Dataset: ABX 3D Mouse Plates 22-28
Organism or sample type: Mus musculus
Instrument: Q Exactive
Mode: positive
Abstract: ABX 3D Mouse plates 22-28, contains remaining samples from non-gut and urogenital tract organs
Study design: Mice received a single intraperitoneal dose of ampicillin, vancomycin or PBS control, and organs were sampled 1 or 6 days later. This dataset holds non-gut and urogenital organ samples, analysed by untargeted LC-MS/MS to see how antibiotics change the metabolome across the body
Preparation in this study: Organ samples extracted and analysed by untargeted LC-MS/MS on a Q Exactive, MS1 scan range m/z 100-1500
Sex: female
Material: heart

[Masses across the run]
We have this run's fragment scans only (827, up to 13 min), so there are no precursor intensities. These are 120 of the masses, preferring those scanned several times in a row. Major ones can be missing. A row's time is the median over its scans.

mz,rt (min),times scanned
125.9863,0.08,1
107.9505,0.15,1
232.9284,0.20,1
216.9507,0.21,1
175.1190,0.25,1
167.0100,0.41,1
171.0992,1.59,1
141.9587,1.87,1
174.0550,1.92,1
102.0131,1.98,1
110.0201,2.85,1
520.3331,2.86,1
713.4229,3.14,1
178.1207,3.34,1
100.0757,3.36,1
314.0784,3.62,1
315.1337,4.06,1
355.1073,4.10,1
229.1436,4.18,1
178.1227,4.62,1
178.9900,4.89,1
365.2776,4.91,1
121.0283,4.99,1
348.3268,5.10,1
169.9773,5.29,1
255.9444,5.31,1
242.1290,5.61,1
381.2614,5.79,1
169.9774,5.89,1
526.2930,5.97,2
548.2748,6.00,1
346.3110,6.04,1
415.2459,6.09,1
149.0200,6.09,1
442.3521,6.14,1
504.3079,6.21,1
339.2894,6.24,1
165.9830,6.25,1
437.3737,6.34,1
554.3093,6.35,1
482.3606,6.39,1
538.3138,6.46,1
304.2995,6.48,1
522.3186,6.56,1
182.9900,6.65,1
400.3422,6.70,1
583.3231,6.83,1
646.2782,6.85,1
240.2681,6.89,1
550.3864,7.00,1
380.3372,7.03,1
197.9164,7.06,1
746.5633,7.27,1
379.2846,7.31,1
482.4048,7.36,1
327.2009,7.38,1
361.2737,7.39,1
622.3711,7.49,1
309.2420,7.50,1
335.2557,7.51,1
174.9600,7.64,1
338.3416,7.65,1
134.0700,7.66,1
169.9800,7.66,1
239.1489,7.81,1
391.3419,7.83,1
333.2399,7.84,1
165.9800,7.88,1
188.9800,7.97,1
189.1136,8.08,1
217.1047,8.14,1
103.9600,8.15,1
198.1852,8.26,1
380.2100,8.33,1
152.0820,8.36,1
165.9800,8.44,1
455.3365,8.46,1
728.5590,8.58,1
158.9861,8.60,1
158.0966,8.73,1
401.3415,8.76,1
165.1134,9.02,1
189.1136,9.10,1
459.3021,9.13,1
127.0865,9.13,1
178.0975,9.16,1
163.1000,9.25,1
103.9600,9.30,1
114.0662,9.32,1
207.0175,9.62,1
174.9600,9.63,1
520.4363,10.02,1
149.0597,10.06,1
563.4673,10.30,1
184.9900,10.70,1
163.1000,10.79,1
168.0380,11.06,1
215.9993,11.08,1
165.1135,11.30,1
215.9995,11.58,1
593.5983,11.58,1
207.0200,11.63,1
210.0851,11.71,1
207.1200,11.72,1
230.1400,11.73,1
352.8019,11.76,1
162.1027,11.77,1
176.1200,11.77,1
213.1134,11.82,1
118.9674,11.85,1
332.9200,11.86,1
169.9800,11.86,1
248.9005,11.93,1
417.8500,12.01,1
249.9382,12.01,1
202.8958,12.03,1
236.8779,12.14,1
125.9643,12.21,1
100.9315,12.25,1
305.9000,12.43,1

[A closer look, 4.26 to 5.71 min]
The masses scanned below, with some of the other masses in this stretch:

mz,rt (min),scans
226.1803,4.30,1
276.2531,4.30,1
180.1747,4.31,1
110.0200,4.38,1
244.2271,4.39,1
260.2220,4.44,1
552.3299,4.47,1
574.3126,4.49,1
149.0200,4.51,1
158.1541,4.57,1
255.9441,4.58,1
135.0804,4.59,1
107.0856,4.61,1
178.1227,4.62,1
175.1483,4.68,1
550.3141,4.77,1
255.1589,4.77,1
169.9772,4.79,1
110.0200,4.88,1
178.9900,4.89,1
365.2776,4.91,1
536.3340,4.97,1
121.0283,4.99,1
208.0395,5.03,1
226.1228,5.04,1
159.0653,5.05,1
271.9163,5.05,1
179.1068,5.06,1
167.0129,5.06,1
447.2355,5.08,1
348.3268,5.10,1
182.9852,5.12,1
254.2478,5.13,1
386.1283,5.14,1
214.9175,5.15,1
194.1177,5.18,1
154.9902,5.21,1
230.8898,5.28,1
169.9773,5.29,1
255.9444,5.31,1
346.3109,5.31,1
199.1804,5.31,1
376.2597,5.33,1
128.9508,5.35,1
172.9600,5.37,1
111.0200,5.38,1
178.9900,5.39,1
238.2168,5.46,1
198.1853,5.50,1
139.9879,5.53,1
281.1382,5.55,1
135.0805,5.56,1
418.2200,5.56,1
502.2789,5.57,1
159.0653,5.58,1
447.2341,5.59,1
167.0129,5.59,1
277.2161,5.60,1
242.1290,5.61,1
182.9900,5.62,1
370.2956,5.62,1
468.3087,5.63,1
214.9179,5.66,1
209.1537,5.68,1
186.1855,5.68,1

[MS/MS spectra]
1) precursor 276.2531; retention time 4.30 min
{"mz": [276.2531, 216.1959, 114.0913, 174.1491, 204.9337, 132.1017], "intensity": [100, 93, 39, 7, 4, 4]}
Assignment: Likely formula C15H33NO3 ([M+H]+, ion C15H34NO3+).
Peaks: m/z 276.2531 C15H34NO3+ precursor; m/z 216.1959 C12H26NO2+; m/z 174.1491 C9H20NO2+; m/z 132.1017 C6H14NO2+; m/z 114.0913 C6H12NO+

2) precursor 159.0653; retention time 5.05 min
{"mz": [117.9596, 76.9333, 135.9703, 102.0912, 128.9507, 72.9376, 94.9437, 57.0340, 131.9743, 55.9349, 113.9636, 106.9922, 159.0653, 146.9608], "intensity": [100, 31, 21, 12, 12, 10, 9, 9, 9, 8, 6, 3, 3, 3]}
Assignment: Best ion formula, uncertain: C7H11O4+. This scan alone may not settle the call. Some main peaks are unassigned, so the spectrum may be mixed.

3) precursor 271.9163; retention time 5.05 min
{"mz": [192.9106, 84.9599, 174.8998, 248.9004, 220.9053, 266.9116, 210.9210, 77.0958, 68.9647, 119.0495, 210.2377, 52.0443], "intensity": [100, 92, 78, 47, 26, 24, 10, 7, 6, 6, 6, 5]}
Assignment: Likely inorganic or metal-containing ion.

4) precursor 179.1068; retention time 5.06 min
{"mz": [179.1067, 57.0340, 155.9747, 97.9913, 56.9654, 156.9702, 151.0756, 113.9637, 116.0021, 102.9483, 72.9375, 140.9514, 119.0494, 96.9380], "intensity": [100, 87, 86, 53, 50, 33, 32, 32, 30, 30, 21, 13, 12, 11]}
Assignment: Ion formula C11H15O2+; adduct and structure open. This scan alone may not settle the call.

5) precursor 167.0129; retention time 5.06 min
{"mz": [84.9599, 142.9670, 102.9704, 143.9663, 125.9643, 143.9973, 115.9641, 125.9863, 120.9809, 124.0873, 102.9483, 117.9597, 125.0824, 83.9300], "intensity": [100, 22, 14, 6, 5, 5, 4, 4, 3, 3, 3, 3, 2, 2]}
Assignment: Likely inorganic or metal-containing ion.

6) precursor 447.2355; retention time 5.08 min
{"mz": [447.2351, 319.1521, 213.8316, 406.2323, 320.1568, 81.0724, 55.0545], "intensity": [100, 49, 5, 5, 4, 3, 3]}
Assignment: Best ion formula, uncertain: C23H36NaO7+.
Chance of each structure for C23H36O7 [M+Na]+: CCC(O)c1cc(OCCCC(C)(C)C(=O)O)ccc1OCCCC(C)(C)C(=O)O (0.10); something else (0.90)
Peaks: m/z 447.2351 C23H36NaO7+ precursor; m/z 319.1521 C16H24NaO5+; m/z 55.0545 C4H7+

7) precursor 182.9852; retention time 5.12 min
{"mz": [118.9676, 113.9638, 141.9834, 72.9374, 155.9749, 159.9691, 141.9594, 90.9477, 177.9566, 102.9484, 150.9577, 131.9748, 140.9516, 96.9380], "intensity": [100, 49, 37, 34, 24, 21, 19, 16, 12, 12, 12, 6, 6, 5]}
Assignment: Likely inorganic or metal-containing ion.

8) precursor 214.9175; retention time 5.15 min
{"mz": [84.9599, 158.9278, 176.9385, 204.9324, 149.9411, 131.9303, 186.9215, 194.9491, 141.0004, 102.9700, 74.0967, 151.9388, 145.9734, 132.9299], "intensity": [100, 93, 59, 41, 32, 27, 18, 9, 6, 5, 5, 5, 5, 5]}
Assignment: Likely inorganic or metal-containing ion.

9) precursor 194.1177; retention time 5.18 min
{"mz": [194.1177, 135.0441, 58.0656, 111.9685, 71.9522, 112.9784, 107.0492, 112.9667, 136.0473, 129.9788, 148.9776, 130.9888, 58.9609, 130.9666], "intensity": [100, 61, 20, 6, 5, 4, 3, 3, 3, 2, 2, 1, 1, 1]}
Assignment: Likely formula C11H16NO2 ([M]+, ion C11H16NO2+).
Chance of each structure for C11H16NO2 [M]+: (4-carboxyphenyl)methyl-trimethylazanium, C[N+](C)(C)Cc1ccc(C(=O)O)cc1 (0.48); (3-carboxyphenyl)methyl-trimethylazanium, C[N+](C)(C)Cc1cccc(C(=O)O)c1 (0.03); something else (0.49)
Peaks: m/z 194.1177 C11H16NO2+ precursor; m/z 135.0441 C8H7O2+; m/z 107.0492 C7H7O+; m/z 58.0656 C3H8N+

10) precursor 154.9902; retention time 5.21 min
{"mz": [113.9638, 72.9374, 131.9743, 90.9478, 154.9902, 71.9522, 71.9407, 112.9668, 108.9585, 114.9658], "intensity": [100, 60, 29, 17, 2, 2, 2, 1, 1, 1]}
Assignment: Likely inorganic or metal-containing ion.

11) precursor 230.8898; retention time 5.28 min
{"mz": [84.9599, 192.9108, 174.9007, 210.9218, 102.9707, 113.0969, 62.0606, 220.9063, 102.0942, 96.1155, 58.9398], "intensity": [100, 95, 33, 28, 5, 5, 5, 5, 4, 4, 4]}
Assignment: Likely inorganic or metal-containing ion.

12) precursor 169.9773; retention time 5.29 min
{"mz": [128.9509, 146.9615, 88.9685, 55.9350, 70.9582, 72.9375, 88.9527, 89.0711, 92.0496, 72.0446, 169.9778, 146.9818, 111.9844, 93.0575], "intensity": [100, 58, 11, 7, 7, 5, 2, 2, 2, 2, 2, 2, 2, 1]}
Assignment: Likely inorganic or metal-containing ion.

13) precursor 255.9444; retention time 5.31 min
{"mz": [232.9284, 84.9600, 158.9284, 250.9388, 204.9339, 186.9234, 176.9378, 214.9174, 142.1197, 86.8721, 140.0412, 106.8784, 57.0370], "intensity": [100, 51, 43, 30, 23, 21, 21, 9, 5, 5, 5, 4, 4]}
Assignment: Likely inorganic or metal-containing ion.

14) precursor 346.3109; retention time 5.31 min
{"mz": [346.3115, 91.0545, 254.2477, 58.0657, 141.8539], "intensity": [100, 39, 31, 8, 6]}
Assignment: [M]+ of C23H40NO; a weak lead is CC(=O)CCCCCCCCCCCC[N+](C)(C)Cc1ccccc1 or something close to it. Likely class: Benzene and substituted derivatives.
Peaks: m/z 346.3115 C23H40NO+ precursor; m/z 254.2477 C16H32NO+; m/z 91.0545 C7H7+; m/z 58.0657 C3H8N+

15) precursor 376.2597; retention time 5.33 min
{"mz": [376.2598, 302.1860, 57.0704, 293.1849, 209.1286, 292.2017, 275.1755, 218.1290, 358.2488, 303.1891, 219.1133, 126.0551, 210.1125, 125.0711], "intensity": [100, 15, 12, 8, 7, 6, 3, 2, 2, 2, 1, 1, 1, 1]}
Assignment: Likely CC(C)(C)C(=O)Nc1cc(NC(=O)C(C)(C)C)cc(NC(=O)C(C)(C)C)c1 (C21H33N3O3, [M+H]+). Likely class: Benzene and substituted derivatives.
Chance of each structure for C21H33N3O3 [M+H]+: CC(C)(C)C(=O)Nc1cc(NC(=O)C(C)(C)C)cc(NC(=O)C(C)(C)C)c1 (0.75); something else (0.25)
Peaks: m/z 376.2598 C21H34N3O3+ precursor; m/z 358.2488 C21H32N3O2+; m/z 302.1860 C17H24N3O2+; m/z 292.2017 C16H26N3O2+ (piece *Nc1cc(NC(=O)C(C)(C)C)cc(NC(=O)C(C)(C)C)c1); m/z 275.1755 C16H23N2O2+ (piece *c1cc(NC(=O)C(C)(C)C)cc(NC(=O)C(C)(C)C)c1); m/z 219.1133 C12H15N2O2+; m/z 218.1290 C12H16N3O+; m/z 210.1125 C11H16NO3+; m/z 209.1286 C11H17N2O2+; m/z 126.0551 C6H8NO2+; m/z 125.0711 C6H9N2O+; m/z 57.0704 C4H9+ (piece *C(C)(C)C)

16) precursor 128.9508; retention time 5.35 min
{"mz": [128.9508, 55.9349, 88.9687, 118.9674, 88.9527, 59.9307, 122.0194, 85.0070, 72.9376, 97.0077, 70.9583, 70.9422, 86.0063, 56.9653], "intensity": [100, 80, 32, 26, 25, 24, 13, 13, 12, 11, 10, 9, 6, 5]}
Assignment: Likely inorganic or metal-containing ion.

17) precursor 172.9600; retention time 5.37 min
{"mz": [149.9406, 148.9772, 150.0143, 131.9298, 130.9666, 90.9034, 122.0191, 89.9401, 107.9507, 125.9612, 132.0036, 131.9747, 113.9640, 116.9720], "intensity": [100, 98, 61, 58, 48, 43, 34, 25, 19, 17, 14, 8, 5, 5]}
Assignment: Likely inorganic or metal-containing ion.

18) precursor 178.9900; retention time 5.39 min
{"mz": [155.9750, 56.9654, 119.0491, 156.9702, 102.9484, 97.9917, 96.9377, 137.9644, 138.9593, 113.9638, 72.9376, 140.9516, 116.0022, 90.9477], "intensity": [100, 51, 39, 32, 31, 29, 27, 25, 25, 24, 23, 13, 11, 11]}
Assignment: Likely inorganic or metal-containing ion.

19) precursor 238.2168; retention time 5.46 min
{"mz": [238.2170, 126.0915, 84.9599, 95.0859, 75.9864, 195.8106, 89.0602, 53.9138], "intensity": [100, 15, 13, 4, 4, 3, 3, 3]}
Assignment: Best ion formula, uncertain: C15H28NO+.

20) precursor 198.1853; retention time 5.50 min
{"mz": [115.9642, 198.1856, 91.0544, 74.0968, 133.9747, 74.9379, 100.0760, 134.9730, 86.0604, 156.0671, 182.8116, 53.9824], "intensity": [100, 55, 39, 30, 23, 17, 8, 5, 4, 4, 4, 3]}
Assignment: Best ion formula, uncertain: C12H24NO+. Some main peaks are unassigned, so the spectrum may be mixed.

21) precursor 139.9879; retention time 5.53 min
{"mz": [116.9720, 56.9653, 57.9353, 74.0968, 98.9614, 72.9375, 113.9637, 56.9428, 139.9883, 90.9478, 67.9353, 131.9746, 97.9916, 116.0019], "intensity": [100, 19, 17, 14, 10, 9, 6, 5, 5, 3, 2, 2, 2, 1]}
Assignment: Likely inorganic or metal-containing ion.

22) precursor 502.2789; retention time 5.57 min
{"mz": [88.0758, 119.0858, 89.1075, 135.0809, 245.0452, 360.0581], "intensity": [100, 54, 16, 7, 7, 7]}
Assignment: By mass alone: 135.0809 C9H11O+, 119.0858 C9H11+, 89.1075 C4H13N2+, 88.0758 C4H10NO+. No formula scored well. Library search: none.

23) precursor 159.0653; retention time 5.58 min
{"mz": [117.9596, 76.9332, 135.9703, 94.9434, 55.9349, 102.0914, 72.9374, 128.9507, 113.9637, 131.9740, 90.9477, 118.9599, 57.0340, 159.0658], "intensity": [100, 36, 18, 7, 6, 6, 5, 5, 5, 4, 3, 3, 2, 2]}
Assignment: Likely inorganic or metal-containing ion.

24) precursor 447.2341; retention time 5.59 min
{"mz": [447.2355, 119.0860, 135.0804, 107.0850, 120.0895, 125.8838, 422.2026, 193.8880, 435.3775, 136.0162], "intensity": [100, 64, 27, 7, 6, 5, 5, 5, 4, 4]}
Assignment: By mass alone: 135.0804 C9H11O+, 119.0860 C9H11+. Candidate ion formulas, none certain: C20H35N2O9+ 0.11. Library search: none.

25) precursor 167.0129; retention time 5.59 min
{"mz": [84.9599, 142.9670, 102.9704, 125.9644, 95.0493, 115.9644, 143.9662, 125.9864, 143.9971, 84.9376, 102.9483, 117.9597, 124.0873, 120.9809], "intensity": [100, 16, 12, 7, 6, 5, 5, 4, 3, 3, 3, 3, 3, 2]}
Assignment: Likely inorganic or metal-containing ion.

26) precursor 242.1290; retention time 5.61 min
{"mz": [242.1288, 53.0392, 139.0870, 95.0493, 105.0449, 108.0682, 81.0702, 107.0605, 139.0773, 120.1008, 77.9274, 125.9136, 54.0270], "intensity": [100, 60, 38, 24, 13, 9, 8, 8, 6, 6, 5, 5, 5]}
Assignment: Likely formula C14H15N3O ([M+H]+, ion C14H16N3O+).
Peaks: m/z 242.1288 C14H16N3O+ precursor; m/z 139.0870 C7H11N2O+; m/z 108.0682 C6H8N2+•; m/z 107.0605 C6H7N2+; m/z 105.0449 C6H5N2+; m/z 95.0493 C6H7O+; m/z 81.0702 C6H9+; m/z 53.0392 C4H5+

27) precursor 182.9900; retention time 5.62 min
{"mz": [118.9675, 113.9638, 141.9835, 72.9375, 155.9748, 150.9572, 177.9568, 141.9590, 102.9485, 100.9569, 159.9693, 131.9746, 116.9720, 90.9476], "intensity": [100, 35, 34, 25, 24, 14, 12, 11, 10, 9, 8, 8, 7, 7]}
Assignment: Likely inorganic or metal-containing ion.

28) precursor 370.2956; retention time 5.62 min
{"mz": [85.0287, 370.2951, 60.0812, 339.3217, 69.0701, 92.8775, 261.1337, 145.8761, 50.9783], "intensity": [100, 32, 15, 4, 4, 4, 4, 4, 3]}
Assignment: Likely formula C21H40NO4 ([M]+, ion C21H40NO4+). Likely class: Fatty Acyls.
Peaks: m/z 370.2951 C21H40NO4+ precursor; m/z 85.0287 C4H5O2+; m/z 69.0701 C5H9+; m/z 60.0812 C3H10N+

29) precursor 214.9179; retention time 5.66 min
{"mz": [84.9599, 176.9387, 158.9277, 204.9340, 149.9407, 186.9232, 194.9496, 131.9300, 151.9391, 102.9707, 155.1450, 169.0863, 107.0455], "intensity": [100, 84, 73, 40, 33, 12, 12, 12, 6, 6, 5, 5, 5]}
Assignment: Likely inorganic or metal-containing ion.

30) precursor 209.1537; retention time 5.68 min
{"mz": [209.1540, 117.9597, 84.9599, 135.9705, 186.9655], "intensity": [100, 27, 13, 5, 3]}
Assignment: Likely inorganic or metal-containing ion.

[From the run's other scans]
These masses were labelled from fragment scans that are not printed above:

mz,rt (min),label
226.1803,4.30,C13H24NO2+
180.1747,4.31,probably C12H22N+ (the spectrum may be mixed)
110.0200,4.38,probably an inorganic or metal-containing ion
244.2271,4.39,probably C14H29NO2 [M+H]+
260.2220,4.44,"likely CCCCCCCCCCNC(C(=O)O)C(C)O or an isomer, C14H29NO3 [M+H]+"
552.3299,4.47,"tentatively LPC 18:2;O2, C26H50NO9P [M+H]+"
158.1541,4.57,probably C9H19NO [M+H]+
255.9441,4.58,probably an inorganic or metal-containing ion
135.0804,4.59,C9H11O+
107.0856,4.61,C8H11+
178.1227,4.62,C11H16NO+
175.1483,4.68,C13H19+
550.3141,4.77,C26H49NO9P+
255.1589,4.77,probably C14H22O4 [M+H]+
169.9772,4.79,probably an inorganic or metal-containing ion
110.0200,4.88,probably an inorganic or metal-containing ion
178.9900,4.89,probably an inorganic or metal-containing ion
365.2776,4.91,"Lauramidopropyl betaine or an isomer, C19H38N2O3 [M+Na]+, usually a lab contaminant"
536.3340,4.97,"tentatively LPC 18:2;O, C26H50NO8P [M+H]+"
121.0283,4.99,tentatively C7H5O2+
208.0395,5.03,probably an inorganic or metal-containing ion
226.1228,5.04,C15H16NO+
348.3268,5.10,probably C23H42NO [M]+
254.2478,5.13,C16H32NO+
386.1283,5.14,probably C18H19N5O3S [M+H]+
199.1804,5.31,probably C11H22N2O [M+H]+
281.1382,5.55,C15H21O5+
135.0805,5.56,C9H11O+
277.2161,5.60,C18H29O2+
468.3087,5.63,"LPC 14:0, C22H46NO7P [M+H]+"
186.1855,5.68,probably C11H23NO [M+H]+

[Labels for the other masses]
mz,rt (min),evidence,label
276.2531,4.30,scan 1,probably C15H33NO3 [M+H]+
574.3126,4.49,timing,probably [M+Na]+ of the molecule that gives 552.3299 (tentatively LPC 18:2;O2)
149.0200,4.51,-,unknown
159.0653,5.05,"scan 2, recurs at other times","tentatively C7H11O4+ (the spectrum may be mixed) (perhaps background, or a peak's tail)"
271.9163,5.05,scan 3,probably an inorganic or metal-containing ion
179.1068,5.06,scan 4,probably C11H15O2+
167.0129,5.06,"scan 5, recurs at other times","probably an inorganic or metal-containing ion (perhaps background, or a peak's tail)"
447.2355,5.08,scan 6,tentatively C23H36NaO7+
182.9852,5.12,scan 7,probably an inorganic or metal-containing ion
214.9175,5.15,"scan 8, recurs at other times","probably an inorganic or metal-containing ion (perhaps background, or a peak's tail)"
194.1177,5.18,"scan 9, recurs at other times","probably C11H16NO2 [M]+ (perhaps background, or a peak's tail)"
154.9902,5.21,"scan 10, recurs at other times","probably an inorganic or metal-containing ion (perhaps background, or a peak's tail)"
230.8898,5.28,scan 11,probably an inorganic or metal-containing ion
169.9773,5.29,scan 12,probably an inorganic or metal-containing ion
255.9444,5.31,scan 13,probably an inorganic or metal-containing ion
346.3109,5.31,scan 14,"tentatively CC(=O)CCCCCCCCCCCC[N+](C)(C)Cc1ccccc1 or an isomer, C23H40NO [M]+, usually a lab contaminant"
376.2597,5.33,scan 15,"likely CC(C)(C)C(=O)Nc1cc(NC(=O)C(C)(C)C)cc(NC(=O)C(C)(C)C)c1, C21H33N3O3 [M+H]+, usually a lab contaminant"
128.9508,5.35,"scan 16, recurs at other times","probably an inorganic or metal-containing ion (perhaps background, or a peak's tail)"
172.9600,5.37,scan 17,probably an inorganic or metal-containing ion
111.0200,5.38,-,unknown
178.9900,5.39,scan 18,probably an inorganic or metal-containing ion
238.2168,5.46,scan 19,tentatively C15H28NO+
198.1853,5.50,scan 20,tentatively C12H24NO+ (the spectrum may be mixed)
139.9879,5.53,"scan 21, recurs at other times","probably an inorganic or metal-containing ion (perhaps background, or a peak's tail)"
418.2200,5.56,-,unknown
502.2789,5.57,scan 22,unknown
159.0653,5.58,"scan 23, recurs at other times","probably an inorganic or metal-containing ion (perhaps background, or a peak's tail)"
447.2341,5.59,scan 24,unknown
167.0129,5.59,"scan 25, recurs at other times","probably an inorganic or metal-containing ion (perhaps background, or a peak's tail)"
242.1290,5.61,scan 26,probably C14H15N3O [M+H]+
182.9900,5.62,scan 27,probably an inorganic or metal-containing ion
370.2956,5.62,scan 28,probably C21H40NO4 [M]+
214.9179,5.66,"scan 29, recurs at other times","probably an inorganic or metal-containing ion (perhaps background, or a peak's tail)"
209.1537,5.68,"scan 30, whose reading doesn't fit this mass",unknown

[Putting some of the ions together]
- At 4.47 min, 2 masses probably come from one molecule, tentatively LPC 18:2;O2 (C26H50NO9P): 552.3299 [M+H]+ and 574.3126 [M+Na]+.